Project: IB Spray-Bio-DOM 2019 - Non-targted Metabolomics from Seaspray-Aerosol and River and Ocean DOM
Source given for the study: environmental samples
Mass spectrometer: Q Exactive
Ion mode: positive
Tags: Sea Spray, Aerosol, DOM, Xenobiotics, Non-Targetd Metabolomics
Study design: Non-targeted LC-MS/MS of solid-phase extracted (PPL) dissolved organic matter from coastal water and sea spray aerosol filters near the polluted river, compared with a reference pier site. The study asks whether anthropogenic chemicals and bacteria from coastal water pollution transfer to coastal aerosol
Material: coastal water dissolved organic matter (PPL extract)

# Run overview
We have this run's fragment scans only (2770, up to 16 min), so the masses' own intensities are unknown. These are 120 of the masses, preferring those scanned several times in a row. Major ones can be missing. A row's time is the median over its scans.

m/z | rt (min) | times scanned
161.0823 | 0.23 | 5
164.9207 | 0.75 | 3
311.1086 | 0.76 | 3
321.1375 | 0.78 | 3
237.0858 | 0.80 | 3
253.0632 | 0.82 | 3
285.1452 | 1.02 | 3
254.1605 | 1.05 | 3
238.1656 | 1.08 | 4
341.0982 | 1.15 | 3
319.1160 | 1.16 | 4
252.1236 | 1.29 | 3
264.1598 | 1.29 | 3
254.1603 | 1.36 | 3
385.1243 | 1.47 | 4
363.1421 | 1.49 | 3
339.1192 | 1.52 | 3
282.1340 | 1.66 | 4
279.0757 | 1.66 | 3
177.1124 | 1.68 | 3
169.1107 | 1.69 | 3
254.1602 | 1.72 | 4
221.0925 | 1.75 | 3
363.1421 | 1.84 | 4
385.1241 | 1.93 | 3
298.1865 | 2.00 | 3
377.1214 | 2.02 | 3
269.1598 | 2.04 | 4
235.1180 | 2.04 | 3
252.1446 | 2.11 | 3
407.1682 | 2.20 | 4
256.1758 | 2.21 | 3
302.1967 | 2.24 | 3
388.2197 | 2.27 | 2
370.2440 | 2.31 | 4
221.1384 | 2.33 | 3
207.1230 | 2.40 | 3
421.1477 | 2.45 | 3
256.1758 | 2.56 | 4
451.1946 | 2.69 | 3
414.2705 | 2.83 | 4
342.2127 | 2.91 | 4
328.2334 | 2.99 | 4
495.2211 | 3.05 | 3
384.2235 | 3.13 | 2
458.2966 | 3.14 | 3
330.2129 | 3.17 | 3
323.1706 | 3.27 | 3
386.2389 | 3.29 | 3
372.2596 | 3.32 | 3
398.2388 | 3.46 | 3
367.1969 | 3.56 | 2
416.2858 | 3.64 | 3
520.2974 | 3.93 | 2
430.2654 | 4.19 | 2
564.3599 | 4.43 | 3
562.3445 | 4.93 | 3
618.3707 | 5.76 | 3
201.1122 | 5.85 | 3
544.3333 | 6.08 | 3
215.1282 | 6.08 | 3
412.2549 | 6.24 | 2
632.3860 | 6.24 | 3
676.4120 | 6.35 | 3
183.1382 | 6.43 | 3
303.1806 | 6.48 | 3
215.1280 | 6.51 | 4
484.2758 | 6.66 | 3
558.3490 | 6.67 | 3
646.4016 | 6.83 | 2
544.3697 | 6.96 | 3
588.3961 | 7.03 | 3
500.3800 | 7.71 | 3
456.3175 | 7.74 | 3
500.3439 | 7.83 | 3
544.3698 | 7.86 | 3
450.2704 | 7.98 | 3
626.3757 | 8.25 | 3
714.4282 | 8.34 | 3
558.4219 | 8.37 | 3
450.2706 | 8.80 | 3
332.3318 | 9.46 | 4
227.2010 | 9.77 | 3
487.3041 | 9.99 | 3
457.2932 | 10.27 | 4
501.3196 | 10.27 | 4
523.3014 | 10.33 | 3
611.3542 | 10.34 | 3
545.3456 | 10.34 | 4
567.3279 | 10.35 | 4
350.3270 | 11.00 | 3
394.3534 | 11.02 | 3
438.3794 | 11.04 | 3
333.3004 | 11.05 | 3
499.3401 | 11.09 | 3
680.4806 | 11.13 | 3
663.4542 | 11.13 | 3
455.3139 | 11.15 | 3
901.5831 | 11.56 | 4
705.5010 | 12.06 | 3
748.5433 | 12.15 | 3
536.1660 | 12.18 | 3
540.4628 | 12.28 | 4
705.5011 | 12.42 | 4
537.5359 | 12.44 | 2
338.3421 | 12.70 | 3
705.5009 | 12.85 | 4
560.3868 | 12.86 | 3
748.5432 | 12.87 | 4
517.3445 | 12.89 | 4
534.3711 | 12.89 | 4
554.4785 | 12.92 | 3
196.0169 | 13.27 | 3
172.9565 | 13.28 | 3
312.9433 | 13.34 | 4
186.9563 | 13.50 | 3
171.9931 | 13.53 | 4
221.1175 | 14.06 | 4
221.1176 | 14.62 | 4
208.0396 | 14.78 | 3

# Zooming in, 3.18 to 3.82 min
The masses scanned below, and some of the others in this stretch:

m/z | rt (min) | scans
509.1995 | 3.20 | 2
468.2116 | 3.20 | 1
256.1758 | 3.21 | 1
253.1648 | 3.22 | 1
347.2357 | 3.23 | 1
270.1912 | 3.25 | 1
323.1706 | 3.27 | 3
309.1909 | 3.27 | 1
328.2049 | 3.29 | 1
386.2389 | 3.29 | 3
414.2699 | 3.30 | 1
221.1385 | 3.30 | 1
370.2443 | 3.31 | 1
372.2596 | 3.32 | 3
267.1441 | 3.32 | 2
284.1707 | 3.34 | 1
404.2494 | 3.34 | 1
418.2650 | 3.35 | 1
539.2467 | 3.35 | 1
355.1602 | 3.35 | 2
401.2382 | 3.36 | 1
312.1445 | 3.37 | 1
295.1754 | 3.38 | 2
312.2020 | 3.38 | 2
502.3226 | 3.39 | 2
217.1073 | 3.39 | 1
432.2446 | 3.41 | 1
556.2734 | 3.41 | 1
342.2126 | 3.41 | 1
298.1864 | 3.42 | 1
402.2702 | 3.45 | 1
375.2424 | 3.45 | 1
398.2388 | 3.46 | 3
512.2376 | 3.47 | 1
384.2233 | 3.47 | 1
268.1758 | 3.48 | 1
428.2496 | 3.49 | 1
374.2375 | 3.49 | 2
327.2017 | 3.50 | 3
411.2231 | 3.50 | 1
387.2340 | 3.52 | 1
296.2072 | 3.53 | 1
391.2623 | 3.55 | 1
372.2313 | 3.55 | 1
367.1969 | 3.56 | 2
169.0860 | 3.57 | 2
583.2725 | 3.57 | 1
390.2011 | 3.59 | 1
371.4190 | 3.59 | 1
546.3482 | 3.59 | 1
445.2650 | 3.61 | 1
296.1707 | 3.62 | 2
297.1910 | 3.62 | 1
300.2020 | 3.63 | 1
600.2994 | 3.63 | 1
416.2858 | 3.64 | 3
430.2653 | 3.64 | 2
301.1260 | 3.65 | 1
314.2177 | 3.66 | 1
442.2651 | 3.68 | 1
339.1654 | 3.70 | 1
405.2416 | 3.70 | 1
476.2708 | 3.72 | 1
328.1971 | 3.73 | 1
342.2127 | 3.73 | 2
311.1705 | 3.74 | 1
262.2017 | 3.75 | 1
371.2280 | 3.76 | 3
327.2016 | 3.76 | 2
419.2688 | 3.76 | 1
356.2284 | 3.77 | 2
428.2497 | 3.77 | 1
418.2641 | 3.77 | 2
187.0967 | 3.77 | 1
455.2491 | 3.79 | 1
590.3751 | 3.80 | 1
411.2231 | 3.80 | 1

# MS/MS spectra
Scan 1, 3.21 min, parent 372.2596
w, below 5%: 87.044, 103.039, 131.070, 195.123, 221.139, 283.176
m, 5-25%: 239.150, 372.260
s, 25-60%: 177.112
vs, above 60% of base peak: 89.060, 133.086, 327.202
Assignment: C16H38NO8+; most likely C16H34O8 as [M+NH4]+. No structure assigned. (p = 0.96).
Ranked candidates for C16H34O8 [M+NH4]+: CCOCCOCCOCCOCCOCCOCCOCCO: 20%; something else: 80%
Peak formulas, by exact mass: 89.060 = C4H9O2+; 239.150 = C10H23O6+; 283.176 = C12H27O7+; 327.202 = C14H31O8+; 372.260 = precursor

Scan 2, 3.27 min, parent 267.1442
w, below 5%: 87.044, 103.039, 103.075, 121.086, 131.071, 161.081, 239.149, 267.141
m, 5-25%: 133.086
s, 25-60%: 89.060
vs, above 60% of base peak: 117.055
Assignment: Ion formula C11H23O7+; adduct and structure open. (p = 1.00).
Peak formulas, by exact mass: 89.060 = C4H9O2+; 117.055 = C5H9O3+; 267.141 = precursor

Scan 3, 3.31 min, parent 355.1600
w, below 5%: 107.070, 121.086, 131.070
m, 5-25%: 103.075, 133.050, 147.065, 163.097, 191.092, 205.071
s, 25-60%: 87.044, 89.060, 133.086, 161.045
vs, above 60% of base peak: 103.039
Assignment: C14H27O10+; most likely C14H26O10 as [M+H]+. No structure assigned. (p = 0.97).
Peak formulas, by exact mass: 87.044 = C4H7O2+; 89.060 = C4H9O2+; 103.039 = C4H7O3+; 103.075 = C5H11O2+; 131.070 = C6H11O3+; 133.050 = C5H9O4+; 147.065 = C6H11O4+; 161.045 = C6H9O5+; 163.097 = C7H15O4+; 191.092 = C8H15O5+; 205.071 = C8H13O6+

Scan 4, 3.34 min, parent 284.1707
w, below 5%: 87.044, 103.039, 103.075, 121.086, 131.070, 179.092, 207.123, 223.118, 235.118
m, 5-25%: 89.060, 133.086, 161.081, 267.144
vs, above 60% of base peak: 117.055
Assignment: [M+NH4]+ of C11H22O7; best candidate, uncertain: COC(=O)COCCOCCOCCOCCO. (p = 0.69).
Ranked candidates for C11H22O7 [M+NH4]+: COC(=O)COCCOCCOCCOCCO: 69%; something else: 31%
Peak formulas, by exact mass: 89.060 = C4H9O2+; 117.055 = C5H9O3+; 267.144 = C11H23O7+

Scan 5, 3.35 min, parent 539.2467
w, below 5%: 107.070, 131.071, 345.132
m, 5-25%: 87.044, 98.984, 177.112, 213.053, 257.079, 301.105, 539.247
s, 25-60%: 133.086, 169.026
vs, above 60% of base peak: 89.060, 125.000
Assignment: C20H44O14P+; most likely C20H43O14P as [M+H]+. No structure assigned. (p = 0.95).
Ranked candidates for C20H43O14P [M+H]+: O=P(O)(O)OCCOCCOCCOCCOCCOCCOCCOCCOCCOCCO (in silico): 9%; O=P(O)(OCCOCCOCCOCCOCCO)OCCOCCOCCOCCOCCO (in silico): 8%; something else: 83%
Peak formulas, by exact mass: 87.044 = C4H7O2+; 89.060 = C4H9O2+; 98.984 = H4O4P+; 125.000 = C2H6O4P+; 169.026 = C4H10O5P+; 213.053 = C6H14O6P+; 257.079 = C8H18O7P+; 301.105 = C10H22O8P+; 539.247 = precursor

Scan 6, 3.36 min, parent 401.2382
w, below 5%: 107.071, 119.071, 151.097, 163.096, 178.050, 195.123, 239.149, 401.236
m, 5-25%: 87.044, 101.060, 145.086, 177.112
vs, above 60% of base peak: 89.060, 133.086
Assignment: Ion formula C17H37O10+; adduct and structure open. (p = 1.00).
Peak formulas, by exact mass: 87.044 = C4H7O2+; 89.060 = C4H9O2+; 101.060 = C5H9O2+; 145.086 = C7H13O3+; 195.123 = C8H19O5+; 401.236 = precursor

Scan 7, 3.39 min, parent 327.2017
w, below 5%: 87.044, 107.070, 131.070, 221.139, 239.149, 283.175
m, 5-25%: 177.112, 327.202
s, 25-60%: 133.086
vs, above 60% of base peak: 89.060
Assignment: Ion formula C14H31O8+; adduct and structure open. (p = 1.00).
Peak formulas, by exact mass: 89.060 = C4H9O2+; 327.202 = precursor

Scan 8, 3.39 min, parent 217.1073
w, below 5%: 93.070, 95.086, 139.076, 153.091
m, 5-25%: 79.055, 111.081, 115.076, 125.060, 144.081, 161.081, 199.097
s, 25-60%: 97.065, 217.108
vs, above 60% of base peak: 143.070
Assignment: Tentative composition C10H17O5+. (p = 0.82).
Peak formulas, by exact mass: 79.055 = C6H7+; 97.065 = C6H9O+; 111.081 = C7H11O+; 115.076 = C6H11O2+; 125.060 = C7H9O2+; 139.076 = C8H11O2+; 143.070 = C7H11O3+; 161.081 = C7H13O4+; 199.097 = C10H15O4+; 217.108 = precursor

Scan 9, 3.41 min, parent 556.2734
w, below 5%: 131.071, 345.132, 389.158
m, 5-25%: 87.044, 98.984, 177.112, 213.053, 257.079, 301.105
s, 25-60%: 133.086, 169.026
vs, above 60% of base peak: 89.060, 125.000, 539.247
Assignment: Appears at about the same time as scan 5, and the two masses fit one molecule, C20H43O14P, as [M+H]+ there and [M+NH4]+ here. So this ion is probably C20H47NO14P+.
Ranked candidates for C20H43O14P [M+NH4]+: O=P(O)(O)OCCOCCOCCOCCOCCOCCOCCOCCOCCOCCO (in silico): 14%; O=P(O)(OCCOCCOCCOCCOCCO)OCCOCCOCCOCCOCCO (in silico): 5%; something else: 81%
Peak formulas, by exact mass: 87.044 = C4H7O2+; 89.060 = C4H9O2+; 98.984 = H4O4P+; 125.000 = C2H6O4P+; 169.026 = C4H10O5P+; 213.053 = C6H14O6P+; 257.079 = C8H18O7P+; 301.105 = C10H22O8P+; 539.247 = C20H44O14P+

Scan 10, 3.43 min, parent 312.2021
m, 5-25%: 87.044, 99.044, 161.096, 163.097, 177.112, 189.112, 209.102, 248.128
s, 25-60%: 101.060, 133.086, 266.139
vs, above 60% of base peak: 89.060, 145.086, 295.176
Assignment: C13H30NO7+; most likely C13H26O7 as [M+NH4]+. No structure assigned. (p = 0.98).
Ranked candidates for C13H26O7 [M+NH4]+: CCOC(=O)CCOCCOCCOCCOCCO: 22%; something else: 78%
Peak formulas, by exact mass: 87.044 = C4H7O2+; 89.060 = C4H9O2+; 99.044 = C5H7O2+; 101.060 = C5H9O2+; 145.086 = C7H13O3+; 161.096 = C11H13O+; 163.097 = C7H15O4+; 209.102 = C8H17O6+; 295.176 = C13H27O7+

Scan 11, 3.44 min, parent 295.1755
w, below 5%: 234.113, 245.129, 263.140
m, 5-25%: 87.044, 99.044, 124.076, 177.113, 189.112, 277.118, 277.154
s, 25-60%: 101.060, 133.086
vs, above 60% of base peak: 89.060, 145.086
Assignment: Elutes with scan 10, and together they fit one molecule, C13H26O7, as [M+NH4]+ there and [M+H]+ here. The ion is then C13H27O7+.
Peak formulas, by exact mass: 87.044 = C4H7O2+; 89.060 = C4H9O2+; 99.044 = C5H7O2+; 101.060 = C5H9O2+; 145.086 = C7H13O3+; 189.112 = C9H17O4+

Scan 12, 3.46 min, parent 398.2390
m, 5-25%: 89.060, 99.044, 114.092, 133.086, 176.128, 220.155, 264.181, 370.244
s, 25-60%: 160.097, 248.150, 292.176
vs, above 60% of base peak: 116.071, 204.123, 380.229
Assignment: C17H36NO9+; most likely C17H35NO9 as [M+H]+. No structure assigned. (p = 0.94).
Ranked candidates for C17H35NO9 [M+H]+: O=CN(CCOCCOCCOCCO)CCOCCOCCOCCO (in silico): 12%; something else: 88%
Peak formulas, by exact mass: 89.060 = C4H9O2+; 99.044 = C5H7O2+; 114.092 = C6H12NO+; 116.071 = C5H10NO2+; 160.097 = C7H14NO3+; 176.128 = C8H18NO3+; 204.123 = C9H18NO4+; 220.155 = C10H22NO4+; 248.150 = C11H22NO5+; 264.181 = C12H26NO5+; 292.176 = C13H26NO6+; 370.244 = C16H36NO8+; 380.229 = C17H34NO8+

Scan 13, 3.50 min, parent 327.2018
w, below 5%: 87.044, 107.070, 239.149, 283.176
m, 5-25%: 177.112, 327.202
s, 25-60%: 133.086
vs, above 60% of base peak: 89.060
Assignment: Ion formula C14H31O8+; adduct and structure open. (p = 1.00).
Peak formulas, by exact mass: 89.060 = C4H9O2+; 327.202 = precursor

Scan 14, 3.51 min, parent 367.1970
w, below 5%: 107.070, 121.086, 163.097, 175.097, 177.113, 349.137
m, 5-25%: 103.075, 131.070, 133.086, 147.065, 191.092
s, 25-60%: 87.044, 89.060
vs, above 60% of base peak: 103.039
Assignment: C16H31O9+; most likely C16H30O9 as [M+H]+. No structure assigned. (p = 0.93).
Ranked candidates for C16H30O9 [M+H]+: O=C1COCCOCCOCCOCCOCCOCCOCCO1 (in silico): 17%; something else: 83%
Peak formulas, by exact mass: 87.044 = C4H7O2+; 89.060 = C4H9O2+; 103.039 = C4H7O3+; 103.075 = C5H11O2+; 131.070 = C6H11O3+; 147.065 = C6H11O4+; 191.092 = C8H15O5+

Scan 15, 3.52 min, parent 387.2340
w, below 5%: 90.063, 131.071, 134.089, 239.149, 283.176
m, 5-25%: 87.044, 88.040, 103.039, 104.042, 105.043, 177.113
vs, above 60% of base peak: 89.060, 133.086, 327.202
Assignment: C15H35N2O9+; most likely C15H31NO9 as [M+NH4]+. No structure assigned. (p = 0.81).
Ranked candidates for C15H31NO9 [M+NH4]+: NC(=O)OCCOCCOCCOCCOCCOCCOCCO (in silico): 20%; something else: 80%
Peak formulas, by exact mass: 87.044 = C4H7O2+; 88.040 = C3H6NO2+; 89.060 = C4H9O2+; 103.039 = C4H7O3+; 131.071 = C6H11O3+; 239.149 = C10H23O6+; 283.176 = C12H27O7+; 327.202 = C14H31O8+

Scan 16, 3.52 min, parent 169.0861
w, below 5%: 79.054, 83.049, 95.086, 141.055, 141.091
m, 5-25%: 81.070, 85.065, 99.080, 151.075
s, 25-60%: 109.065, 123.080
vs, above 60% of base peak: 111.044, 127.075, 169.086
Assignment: C9H13O3+; most likely C9H12O3 as [M+H]+. No structure assigned. (p = 0.94).
Ranked candidates for C9H12O3 [M+H]+: 3-methyl-2-(3-oxobutyl)-2H-furan-5-one, CC(=O)CCC1OC(=O)C=C1C: 22%; 3,5-dimethyl-5-(2-oxopropyl)furan-2-one, CC(=O)CC1(C)C=C(C)C(=O)O1: 10%; CC(=O)CCC1=C(C)COC1=O (in silico): 5%; something else: 63%
Peak formulas, by exact mass: 81.070 = C6H9+; 85.065 = C5H9O+; 99.080 = C6H11O+; 109.065 = C7H9O+; 111.044 = C6H7O2+; 123.080 = C8H11O+; 127.075 = C7H11O2+; 151.075 = C9H11O2+; 169.086 = precursor

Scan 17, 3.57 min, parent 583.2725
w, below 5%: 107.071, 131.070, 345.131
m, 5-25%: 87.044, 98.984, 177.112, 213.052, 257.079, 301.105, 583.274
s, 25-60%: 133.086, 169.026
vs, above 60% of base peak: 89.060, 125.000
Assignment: C22H48O15P+; most likely C22H47O15P as [M+H]+. No structure assigned. (p = 0.94).
Ranked candidates for C22H47O15P [M+H]+: O=P(O)(O)OCCOCCOCCOCCOCCOCCOCCOCCOCCOCCOCCO (in silico): 20%; something else: 80%
Peak formulas, by exact mass: 87.044 = C4H7O2+; 89.060 = C4H9O2+; 98.984 = H4O4P+; 125.000 = C2H6O4P+; 169.026 = C4H10O5P+; 213.052 = C6H14O6P+; 257.079 = C8H18O7P+; 301.105 = C10H22O8P+; 583.274 = precursor

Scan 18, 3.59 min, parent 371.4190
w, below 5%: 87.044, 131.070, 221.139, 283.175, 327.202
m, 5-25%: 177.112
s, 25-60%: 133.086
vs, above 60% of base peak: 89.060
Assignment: Small ions: 89.060 C4H9O2+. Often a marker: 89.060 (polyethylene glycol unit); isomers are possible.

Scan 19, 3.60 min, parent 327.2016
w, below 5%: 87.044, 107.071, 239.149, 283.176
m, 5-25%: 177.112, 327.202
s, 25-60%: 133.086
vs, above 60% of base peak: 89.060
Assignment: Ion formula C14H31O8+; adduct and structure open. (p = 1.00).
Peak formulas, by exact mass: 89.060 = C4H9O2+; 327.202 = precursor

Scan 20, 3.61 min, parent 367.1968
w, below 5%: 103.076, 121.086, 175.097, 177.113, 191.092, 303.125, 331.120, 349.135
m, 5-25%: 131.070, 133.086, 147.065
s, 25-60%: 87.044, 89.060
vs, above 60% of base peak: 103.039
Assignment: C16H31O9+; most likely C16H30O9 as [M+H]+. No structure assigned. (p = 0.92).
Ranked candidates for C16H30O9 [M+H]+: O=C1COCCOCCOCCOCCOCCOCCOCCO1 (in silico): 17%; something else: 83%
Peak formulas, by exact mass: 87.044 = C4H7O2+; 89.060 = C4H9O2+; 103.039 = C4H7O3+; 103.076 = C5H11O2+; 131.070 = C6H11O3+; 147.065 = C6H11O4+; 191.092 = C8H15O5+

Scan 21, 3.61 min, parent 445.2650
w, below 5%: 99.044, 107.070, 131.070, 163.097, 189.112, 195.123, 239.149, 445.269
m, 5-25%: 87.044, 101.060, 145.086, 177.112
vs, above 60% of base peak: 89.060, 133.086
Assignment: C19H41O11+; most likely C19H40O11 as [M+H]+. No structure assigned. (p = 0.98).
Peak formulas, by exact mass: 87.044 = C4H7O2+; 89.060 = C4H9O2+; 101.060 = C5H9O2+; 145.086 = C7H13O3+; 445.269 = precursor

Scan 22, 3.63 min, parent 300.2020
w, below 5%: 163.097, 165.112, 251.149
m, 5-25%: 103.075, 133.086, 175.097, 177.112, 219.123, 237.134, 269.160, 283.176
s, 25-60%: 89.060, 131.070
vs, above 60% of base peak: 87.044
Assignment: C12H30NO7+; most likely C12H26O7 as [M+NH4]+. No structure assigned. (p = 0.98).
Ranked candidates for C12H26O7 [M+NH4]+: COC(COCCOCCOCCOCCO)OC: 27%; something else: 73%
Peak formulas, by exact mass: 87.044 = C4H7O2+; 89.060 = C4H9O2+; 103.075 = C5H11O2+; 131.070 = C6H11O3+; 219.123 = C10H19O5+; 237.134 = C10H21O6+; 251.149 = C11H23O6+; 269.160 = C11H25O7+; 283.176 = C12H27O7+

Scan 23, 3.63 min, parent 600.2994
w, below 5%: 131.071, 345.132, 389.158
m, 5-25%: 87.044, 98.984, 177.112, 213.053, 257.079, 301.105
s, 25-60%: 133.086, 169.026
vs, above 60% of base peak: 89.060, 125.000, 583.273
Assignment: Elutes with scan 17, and the two masses fit one molecule, C22H47O15P, as [M+H]+ there and [M+NH4]+ here. That would make the ion C22H51NO15P+.
Ranked candidates for C22H47O15P [M+NH4]+: O=P(O)(O)OCCOCCOCCOCCOCCOCCOCCOCCOCCOCCOCCO (in silico): 20%; something else: 80%
Peak formulas, by exact mass: 87.044 = C4H7O2+; 89.060 = C4H9O2+; 98.984 = H4O4P+; 125.000 = C2H6O4P+; 169.026 = C4H10O5P+; 213.053 = C6H14O6P+; 257.079 = C8H18O7P+; 301.105 = C10H22O8P+; 583.273 = C22H48O15P+

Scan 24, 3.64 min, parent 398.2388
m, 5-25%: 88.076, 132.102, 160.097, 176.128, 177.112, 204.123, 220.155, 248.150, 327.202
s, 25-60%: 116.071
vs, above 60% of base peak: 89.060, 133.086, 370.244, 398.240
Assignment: Tentative composition C17H36NO9+. (p = 0.81).
Peak formulas, by exact mass: 88.076 = C4H10NO+; 89.060 = C4H9O2+; 116.071 = C5H10NO2+; 132.102 = C6H14NO2+; 160.097 = C7H14NO3+; 176.128 = C8H18NO3+; 204.123 = C9H18NO4+; 220.155 = C10H22NO4+; 248.150 = C11H22NO5+; 327.202 = C14H31O8+; 370.244 = C16H36NO8+; 398.240 = precursor

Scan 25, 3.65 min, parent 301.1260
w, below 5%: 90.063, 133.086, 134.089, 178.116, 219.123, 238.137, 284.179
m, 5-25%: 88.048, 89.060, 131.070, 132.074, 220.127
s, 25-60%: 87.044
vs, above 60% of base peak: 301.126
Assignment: [M+Na]+ of C12H22O7; best candidate, uncertain: 1,4,7,10,13,16-hexaoxacyclooctadecan-2-one, O=C1COCCOCCOCCOCCOCCO1. This ion alone may not settle the call. (p = 0.60).
Peak formulas, by exact mass: 87.044 = C4H7O2+; 89.060 = C4H9O2+; 131.070 = C6H11O3+; 219.123 = C10H19O5+; 301.126 = precursor

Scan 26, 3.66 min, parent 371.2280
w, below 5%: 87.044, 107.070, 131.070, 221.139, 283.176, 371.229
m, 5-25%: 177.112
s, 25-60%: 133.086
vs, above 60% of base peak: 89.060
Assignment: Ion formula C16H35O9+; adduct and structure open. (p = 0.99).
Peak formulas, by exact mass: 89.060 = C4H9O2+; 371.229 = precursor

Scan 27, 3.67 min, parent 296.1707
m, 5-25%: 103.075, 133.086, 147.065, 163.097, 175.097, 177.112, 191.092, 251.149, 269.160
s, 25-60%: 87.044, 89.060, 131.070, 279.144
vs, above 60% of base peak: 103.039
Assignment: Comes out with scan 25, and the two masses fit one molecule, C12H22O7, as [M+Na]+ there and [M+NH4]+ here. [M+NH4]+ of C12H22O7; best candidate, uncertain: 1,4,7,10,13,16-hexaoxacyclooctadecan-2-one, O=C1COCCOCCOCCOCCOCCO1. (p = 0.66).
Ranked candidates for C12H22O7 [M+NH4]+: 1,4,7,10,13,16-hexaoxacyclooctadecan-2-one, O=C1COCCOCCOCCOCCOCCO1: 66%; something else: 34%
Peak formulas, by exact mass: 87.044 = C4H7O2+; 89.060 = C4H9O2+; 103.039 = C4H7O3+; 103.075 = C5H11O2+; 131.070 = C6H11O3+; 147.065 = C6H11O4+; 163.097 = C7H15O4+; 175.097 = C8H15O4+; 191.092 = C8H15O5+; 251.149 = C11H23O6+; 269.160 = C11H25O7+; 279.144 = C12H23O7+

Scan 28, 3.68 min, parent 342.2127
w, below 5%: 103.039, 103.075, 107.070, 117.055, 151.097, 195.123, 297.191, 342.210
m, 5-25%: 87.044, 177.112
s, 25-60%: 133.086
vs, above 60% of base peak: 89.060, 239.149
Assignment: C14H32NO8+; most likely C14H28O8 as [M+NH4]+. No structure assigned. (p = 0.85).
Ranked candidates for C14H28O8 [M+NH4]+: COC(=O)CCOCCOCCOCCOCCOCCO: 5%; CC(C)(OCCOCCOCCOCCOCCO)C(=O)O (in silico): 4%; formylmethyl hexaethylene glycol, O=CCOCCOCCOCCOCCOCCOCCO: 3%; something else: 88%
Peak formulas, by exact mass: 87.044 = C4H7O2+; 89.060 = C4H9O2+; 151.097 = C6H15O4+; 239.149 = C10H23O6+; 342.210 = precursor

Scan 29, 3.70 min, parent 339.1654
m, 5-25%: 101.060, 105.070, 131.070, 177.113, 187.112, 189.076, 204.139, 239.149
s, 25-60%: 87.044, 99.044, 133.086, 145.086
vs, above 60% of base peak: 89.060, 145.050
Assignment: [M+H]+ of C14H26O9; best candidate, uncertain: O=C(O)CCC(=O)OCCOCCOCCOCCOCCO. (p = 0.64).
Ranked candidates for C14H26O9 [M+H]+: O=C(O)CCC(=O)OCCOCCOCCOCCOCCO: 64%; O=C(O)CCOCCOCCOCCOCCOCCC(=O)O: 5%; something else: 31%
Peak formulas, by exact mass: 87.044 = C4H7O2+; 89.060 = C4H9O2+; 99.044 = C5H7O2+; 101.060 = C5H9O2+; 105.070 = C8H9+; 131.070 = C6H11O3+; 145.050 = C6H9O4+; 145.086 = C7H13O3+; 187.112 = C13H15O+; 189.076 = C8H13O5+; 239.149 = C10H23O6+

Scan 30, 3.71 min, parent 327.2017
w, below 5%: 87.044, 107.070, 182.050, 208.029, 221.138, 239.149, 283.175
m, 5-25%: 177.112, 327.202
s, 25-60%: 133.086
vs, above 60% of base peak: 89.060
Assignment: Best structure, with high confidence: heptaethylene glycol, OCCOCCOCCOCCOCCOCCOCCO (C14H30O8, [M+H]+). (p = 0.98).
Ranked candidates for C14H30O8 [M+H]+: heptaethylene glycol, OCCOCCOCCOCCOCCOCCOCCO: 98%; something else: 2%
Peak formulas, by exact mass: 89.060 = C4H9O2+ from *CCOCCO; 327.202 = precursor

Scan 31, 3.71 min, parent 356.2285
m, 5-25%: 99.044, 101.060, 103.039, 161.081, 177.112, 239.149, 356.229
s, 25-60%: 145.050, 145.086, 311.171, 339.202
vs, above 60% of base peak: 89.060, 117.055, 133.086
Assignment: C15H34NO8+; most likely C15H30O8 as [M+NH4]+. No structure assigned. (p = 0.86).
Ranked candidates for C15H30O8 [M+NH4]+: CCOC(=O)CCOCCOCCOCCOCCOCCO: 49%; something else: 51%
Peak formulas, by exact mass: 89.060 = C4H9O2+; 99.044 = C5H7O2+; 101.060 = C5H9O2+; 103.039 = C4H7O3+; 117.055 = C5H9O3+; 145.050 = C6H9O4+; 145.086 = C7H13O3+; 161.081 = C7H13O4+; 239.149 = C10H23O6+; 311.171 = C13H27O8+; 339.202 = C15H31O8+; 356.229 = precursor

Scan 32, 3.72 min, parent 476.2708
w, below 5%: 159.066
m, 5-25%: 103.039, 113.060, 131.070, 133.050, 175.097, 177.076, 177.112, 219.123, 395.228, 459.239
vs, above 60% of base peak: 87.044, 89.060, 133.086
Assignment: C19H42NO12+; most likely C19H38O12 as [M+NH4]+. No structure assigned. (p = 0.97).
Peak formulas, by exact mass: 87.044 = C4H7O2+; 89.060 = C4H9O2+; 103.039 = C4H7O3+; 113.060 = C6H9O2+; 131.070 = C6H11O3+; 133.050 = C5H9O4+; 159.066 = C7H11O4+; 175.097 = C8H15O4+; 177.076 = C7H13O5+; 219.123 = C10H19O5+; 395.228 = C18H35O9+

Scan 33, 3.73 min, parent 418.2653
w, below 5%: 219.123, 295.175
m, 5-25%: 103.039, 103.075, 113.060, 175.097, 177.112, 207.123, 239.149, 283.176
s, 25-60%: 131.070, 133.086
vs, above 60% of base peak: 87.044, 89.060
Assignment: C17H40NO10+; most likely C17H36O10 as [M+NH4]+. No structure assigned. (p = 0.93).
Peak formulas, by exact mass: 87.044 = C4H7O2+; 89.060 = C4H9O2+; 103.039 = C4H7O3+; 103.075 = C5H11O2+; 113.060 = C6H9O2+; 131.070 = C6H11O3+; 175.097 = C8H15O4+; 207.123 = C9H19O5+; 239.149 = C10H23O6+; 283.176 = C12H27O7+

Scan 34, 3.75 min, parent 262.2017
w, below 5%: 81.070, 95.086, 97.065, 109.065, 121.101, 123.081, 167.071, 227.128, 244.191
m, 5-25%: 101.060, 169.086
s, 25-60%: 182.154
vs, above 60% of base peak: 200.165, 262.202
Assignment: Ion formula C13H28NO4+; adduct and structure open. (p = 0.99).
Peak formulas, by exact mass: 101.060 = C5H9O2+; 109.065 = C7H9O+; 182.154 = C11H20NO+; 200.165 = C11H22NO2+; 262.202 = precursor

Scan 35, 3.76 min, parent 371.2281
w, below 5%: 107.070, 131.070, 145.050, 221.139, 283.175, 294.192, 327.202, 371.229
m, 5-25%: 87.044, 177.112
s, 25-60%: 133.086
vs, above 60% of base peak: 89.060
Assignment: Ion formula C16H35O9+; adduct and structure open. (p = 0.99). Likely class: Organooxygen compounds.
Peak formulas, by exact mass: 87.044 = C4H7O2+; 89.060 = C4H9O2+; 371.229 = precursor

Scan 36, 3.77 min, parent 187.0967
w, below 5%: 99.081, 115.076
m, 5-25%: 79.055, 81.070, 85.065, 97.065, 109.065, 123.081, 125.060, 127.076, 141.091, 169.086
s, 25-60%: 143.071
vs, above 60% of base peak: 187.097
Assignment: Ion formula C9H15O4+; adduct and structure open. (p = 1.00).
Peak formulas, by exact mass: 79.055 = C6H7+; 81.070 = C6H9+; 85.065 = C5H9O+; 97.065 = C6H9O+; 99.081 = C6H11O+; 109.065 = C7H9O+; 115.076 = C6H11O2+; 123.081 = C8H11O+; 125.060 = C7H9O2+; 127.076 = C7H11O2+; 141.091 = C8H13O2+; 143.071 = C7H11O3+; 169.086 = C9H13O3+; 187.097 = precursor

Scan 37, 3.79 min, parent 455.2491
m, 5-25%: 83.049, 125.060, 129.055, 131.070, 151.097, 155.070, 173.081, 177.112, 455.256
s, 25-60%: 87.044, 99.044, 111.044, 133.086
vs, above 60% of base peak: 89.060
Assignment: Ion formula C20H39O11+; adduct and structure open. (p = 0.94).
Peak formulas, by exact mass: 83.049 = C5H7O+; 87.044 = C4H7O2+; 89.060 = C4H9O2+; 99.044 = C5H7O2+; 111.044 = C6H7O2+; 125.060 = C7H9O2+; 129.055 = C6H9O3+; 131.070 = C6H11O3+; 151.097 = C6H15O4+; 155.070 = C8H11O3+; 173.081 = C8H13O4+

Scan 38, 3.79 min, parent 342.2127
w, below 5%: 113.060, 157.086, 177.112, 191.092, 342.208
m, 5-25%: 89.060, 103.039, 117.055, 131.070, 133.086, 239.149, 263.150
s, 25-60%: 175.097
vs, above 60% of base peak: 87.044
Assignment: C14H32NO8+; most likely C14H28O8 as [M+NH4]+. No structure assigned. (p = 0.99).
Ranked candidates for C14H28O8 [M+NH4]+: formylmethyl hexaethylene glycol, O=CCOCCOCCOCCOCCOCCOCCO: 20%; O=C(O)CCCOCCOCCOCCOCCOCCO (in silico): 4%; 1,4,7,10,13,16-hexaoxacycloicosane-18,19-diol, OC1COCCOCCOCCOCCOCCOCC1O: 4%; something else: 72%
Peak formulas, by exact mass: 87.044 = C4H7O2+; 89.060 = C4H9O2+; 103.039 = C4H7O3+; 117.055 = C5H9O3+; 131.070 = C6H11O3+; 175.097 = C8H15O4+; 239.149 = C10H23O6+; 263.150 = C12H23O6+

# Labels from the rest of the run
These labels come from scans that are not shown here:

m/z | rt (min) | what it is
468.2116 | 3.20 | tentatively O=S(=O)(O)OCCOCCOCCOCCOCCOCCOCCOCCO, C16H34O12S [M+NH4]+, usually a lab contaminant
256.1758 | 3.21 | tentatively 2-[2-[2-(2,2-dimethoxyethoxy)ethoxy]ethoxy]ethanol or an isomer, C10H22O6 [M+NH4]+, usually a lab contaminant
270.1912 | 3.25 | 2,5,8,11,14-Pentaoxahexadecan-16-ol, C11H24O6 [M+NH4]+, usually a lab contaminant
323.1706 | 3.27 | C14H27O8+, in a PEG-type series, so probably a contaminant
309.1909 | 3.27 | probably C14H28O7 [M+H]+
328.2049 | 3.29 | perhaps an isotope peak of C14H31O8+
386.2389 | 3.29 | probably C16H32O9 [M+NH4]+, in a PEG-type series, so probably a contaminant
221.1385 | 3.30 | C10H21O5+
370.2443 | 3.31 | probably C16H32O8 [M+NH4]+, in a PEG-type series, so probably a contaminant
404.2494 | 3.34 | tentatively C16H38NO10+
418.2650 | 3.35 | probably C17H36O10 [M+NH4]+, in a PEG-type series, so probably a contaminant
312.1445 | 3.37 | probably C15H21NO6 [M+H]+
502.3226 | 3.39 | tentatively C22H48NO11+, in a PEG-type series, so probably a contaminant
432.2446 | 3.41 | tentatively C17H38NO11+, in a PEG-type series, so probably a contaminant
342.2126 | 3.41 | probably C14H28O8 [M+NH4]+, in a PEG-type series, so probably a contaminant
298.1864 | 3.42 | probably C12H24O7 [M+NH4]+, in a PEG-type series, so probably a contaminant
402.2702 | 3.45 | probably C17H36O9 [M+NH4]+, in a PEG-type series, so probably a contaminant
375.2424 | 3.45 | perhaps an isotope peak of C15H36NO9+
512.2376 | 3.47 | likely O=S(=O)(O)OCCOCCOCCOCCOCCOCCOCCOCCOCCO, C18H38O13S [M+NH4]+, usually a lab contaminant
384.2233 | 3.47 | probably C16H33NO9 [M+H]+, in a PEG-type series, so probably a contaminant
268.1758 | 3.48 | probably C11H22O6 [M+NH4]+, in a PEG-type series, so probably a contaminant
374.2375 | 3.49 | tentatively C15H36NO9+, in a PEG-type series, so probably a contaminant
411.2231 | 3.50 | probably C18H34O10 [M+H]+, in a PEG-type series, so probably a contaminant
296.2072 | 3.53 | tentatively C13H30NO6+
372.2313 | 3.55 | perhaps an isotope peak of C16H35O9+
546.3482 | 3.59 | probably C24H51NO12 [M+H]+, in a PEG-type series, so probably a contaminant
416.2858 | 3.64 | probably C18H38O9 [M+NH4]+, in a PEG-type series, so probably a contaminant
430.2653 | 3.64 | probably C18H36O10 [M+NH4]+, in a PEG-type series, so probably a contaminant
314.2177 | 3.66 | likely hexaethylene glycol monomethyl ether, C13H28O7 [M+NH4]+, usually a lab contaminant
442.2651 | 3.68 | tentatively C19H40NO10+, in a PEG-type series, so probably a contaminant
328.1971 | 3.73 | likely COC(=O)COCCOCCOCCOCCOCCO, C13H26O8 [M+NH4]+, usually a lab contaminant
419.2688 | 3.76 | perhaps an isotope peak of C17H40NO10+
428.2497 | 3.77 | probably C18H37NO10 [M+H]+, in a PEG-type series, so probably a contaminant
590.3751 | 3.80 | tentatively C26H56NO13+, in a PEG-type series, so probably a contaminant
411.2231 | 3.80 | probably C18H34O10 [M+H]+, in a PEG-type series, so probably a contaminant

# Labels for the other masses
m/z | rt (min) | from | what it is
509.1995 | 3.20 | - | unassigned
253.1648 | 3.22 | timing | probably [M+H]+ of the molecule that gives 270.1912 (2,5,8,11,14-Pentaoxahexadecan-16-ol), usually a lab contaminant
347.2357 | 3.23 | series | likely an ethoxylated polymer, in a series 44.026 Da apart in neutral mass
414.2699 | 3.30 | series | likely an ethoxylated polymer, in a series 44.026 Da apart in neutral mass
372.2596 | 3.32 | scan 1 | probably C16H34O8 [M+NH4]+, in a PEG-type series, so probably a contaminant
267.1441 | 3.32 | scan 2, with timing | probably [M+H]+ of the molecule that gives 284.1707 (tentatively COC(=O)COCCOCCOCCOCCO), usually a lab contaminant
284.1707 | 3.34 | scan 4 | tentatively COC(=O)COCCOCCOCCOCCO, C11H22O7 [M+NH4]+, usually a lab contaminant
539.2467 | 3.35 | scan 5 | probably C20H43O14P [M+H]+, in a PEG-type series, so probably a contaminant
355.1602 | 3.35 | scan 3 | probably C14H26O10 [M+H]+
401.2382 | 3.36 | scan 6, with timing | probably [M+H]+ of the molecule that gives 418.2650 (C17H36O10), in a PEG-type series, so probably a contaminant
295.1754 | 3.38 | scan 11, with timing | probably [M+H]+ of the molecule that gives 312.2020 (C13H26O7), in a PEG-type series, so probably a contaminant
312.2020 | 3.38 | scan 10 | probably C13H26O7 [M+NH4]+, in a PEG-type series, so probably a contaminant
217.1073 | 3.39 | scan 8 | tentatively C10H17O5+
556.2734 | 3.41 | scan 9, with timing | probably [M+NH4]+ of the molecule that gives 539.2467 (C20H43O14P), in a PEG-type series, so probably a contaminant
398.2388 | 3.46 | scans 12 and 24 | probably C17H35NO9 [M+H]+, in a PEG-type series, so probably a contaminant
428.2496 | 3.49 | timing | probably [M+NH4]+ of the molecule that gives 411.2231 (C18H34O10), in a PEG-type series, so probably a contaminant
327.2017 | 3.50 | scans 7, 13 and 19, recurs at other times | C14H31O8+ (perhaps background, or a peak's tail)
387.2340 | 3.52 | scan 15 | probably C15H31NO9 [M+NH4]+
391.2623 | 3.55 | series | likely an ethoxylated polymer, in a series 44.026 Da apart in neutral mass
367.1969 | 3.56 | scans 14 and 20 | probably C16H30O9 [M+H]+, in a PEG-type series, so probably a contaminant
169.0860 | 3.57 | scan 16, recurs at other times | probably C9H12O3 [M+H]+ (perhaps background, or a peak's tail)
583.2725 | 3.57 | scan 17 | probably C22H47O15P [M+H]+, in a PEG-type series, so probably a contaminant
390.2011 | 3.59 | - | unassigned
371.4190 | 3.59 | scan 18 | unassigned
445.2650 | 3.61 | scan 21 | probably C19H40O11 [M+H]+, in a PEG-type series, so probably a contaminant
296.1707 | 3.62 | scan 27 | tentatively 1,4,7,10,13,16-hexaoxacyclooctadecan-2-one, C12H22O7 [M+NH4]+, usually a lab contaminant
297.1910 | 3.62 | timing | probably [M+H]+ of the molecule that gives 314.2177 (likely hexaethylene glycol monomethyl ether), usually a lab contaminant
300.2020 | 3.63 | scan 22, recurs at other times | probably C12H26O7 [M+NH4]+ (perhaps background, or a peak's tail)
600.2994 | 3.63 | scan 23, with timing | probably [M+NH4]+ of the molecule that gives 583.2725 (C22H47O15P), in a PEG-type series, so probably a contaminant
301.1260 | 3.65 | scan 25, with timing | probably [M+Na]+ of the molecule that gives 296.1707 (tentatively 1,4,7,10,13,16-hexaoxacyclooctadecan-2-one), usually a lab contaminant
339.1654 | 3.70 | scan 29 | tentatively O=C(O)CCC(=O)OCCOCCOCCOCCOCCO, C14H26O9 [M+H]+, usually a lab contaminant
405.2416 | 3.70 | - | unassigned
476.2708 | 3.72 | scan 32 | probably C19H38O12 [M+NH4]+, in a PEG-type series, so probably a contaminant
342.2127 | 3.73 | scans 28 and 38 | probably C14H28O8 [M+NH4]+, in a PEG-type series, so probably a contaminant
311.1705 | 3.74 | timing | probably [M+H]+ of the molecule that gives 328.1971 (likely COC(=O)COCCOCCOCCOCCOCCO), usually a lab contaminant
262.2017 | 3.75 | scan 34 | C13H28NO4+, in a PEG-type series, so probably a contaminant
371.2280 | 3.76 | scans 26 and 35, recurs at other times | C16H35O9+ (perhaps background, or a peak's tail)
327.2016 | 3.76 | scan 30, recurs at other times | heptaethylene glycol, C14H30O8 [M+H]+, usually a lab contaminant (perhaps background, or a peak's tail)
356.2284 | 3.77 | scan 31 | probably C15H30O8 [M+NH4]+, in a PEG-type series, so probably a contaminant
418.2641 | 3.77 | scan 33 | probably C17H36O10 [M+NH4]+, in a PEG-type series, so probably a contaminant
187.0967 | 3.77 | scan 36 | C9H15O4+
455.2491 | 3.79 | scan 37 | C20H39O11+, in a PEG-type series, so probably a contaminant

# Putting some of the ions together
- At 3.25 min, 2 masses probably come from one molecule, 2,5,8,11,14-Pentaoxahexadecan-16-ol (C11H24O6), usually a lab contaminant: 270.1912 [M+NH4]+ and 253.1648 [M+H]+.
- At 3.34 min, 2 masses probably come from one molecule, tentatively COC(=O)COCCOCCOCCOCCO (C11H22O7), usually a lab contaminant: 284.1707 [M+NH4]+ and 267.1441 [M+H]+.
- At 3.35 min, 2 masses probably come from one molecule, C17H36O10, in a PEG-type series, so probably a contaminant: 418.2650 [M+NH4]+ and 401.2382 [M+H]+.
- At 3.35 min, 2 masses probably come from one molecule, C20H43O14P, in a PEG-type series, so probably a contaminant: 539.2467 [M+H]+ and 556.2734 [M+NH4]+.
- At 3.38 min, 2 masses probably come from one molecule, C13H26O7, in a PEG-type series, so probably a contaminant: 312.2020 [M+NH4]+ and 295.1754 [M+H]+.
- At 3.50 min, 2 masses probably come from one molecule, C18H34O10, in a PEG-type series, so probably a contaminant: 411.2231 [M+H]+ and 428.2496 [M+NH4]+.
- At 3.57 min, 2 masses probably come from one molecule, C22H47O15P, in a PEG-type series, so probably a contaminant: 583.2725 [M+H]+ and 600.2994 [M+NH4]+.
- At 3.62 min, 2 masses probably come from one molecule, tentatively 1,4,7,10,13,16-hexaoxacyclooctadecan-2-one (C12H22O7), usually a lab contaminant: 296.1707 [M+NH4]+ and 301.1260 [M+Na]+.
- At 3.66 min, 2 masses probably come from one molecule, likely hexaethylene glycol monomethyl ether (C13H28O7), usually a lab contaminant: 314.2177 [M+NH4]+ and 297.1910 [M+H]+.
- At 3.73 min, 2 masses probably come from one molecule, likely COC(=O)COCCOCCOCCOCCOCCO (C13H26O8), usually a lab contaminant: 328.1971 [M+NH4]+ and 311.1705 [M+H]+.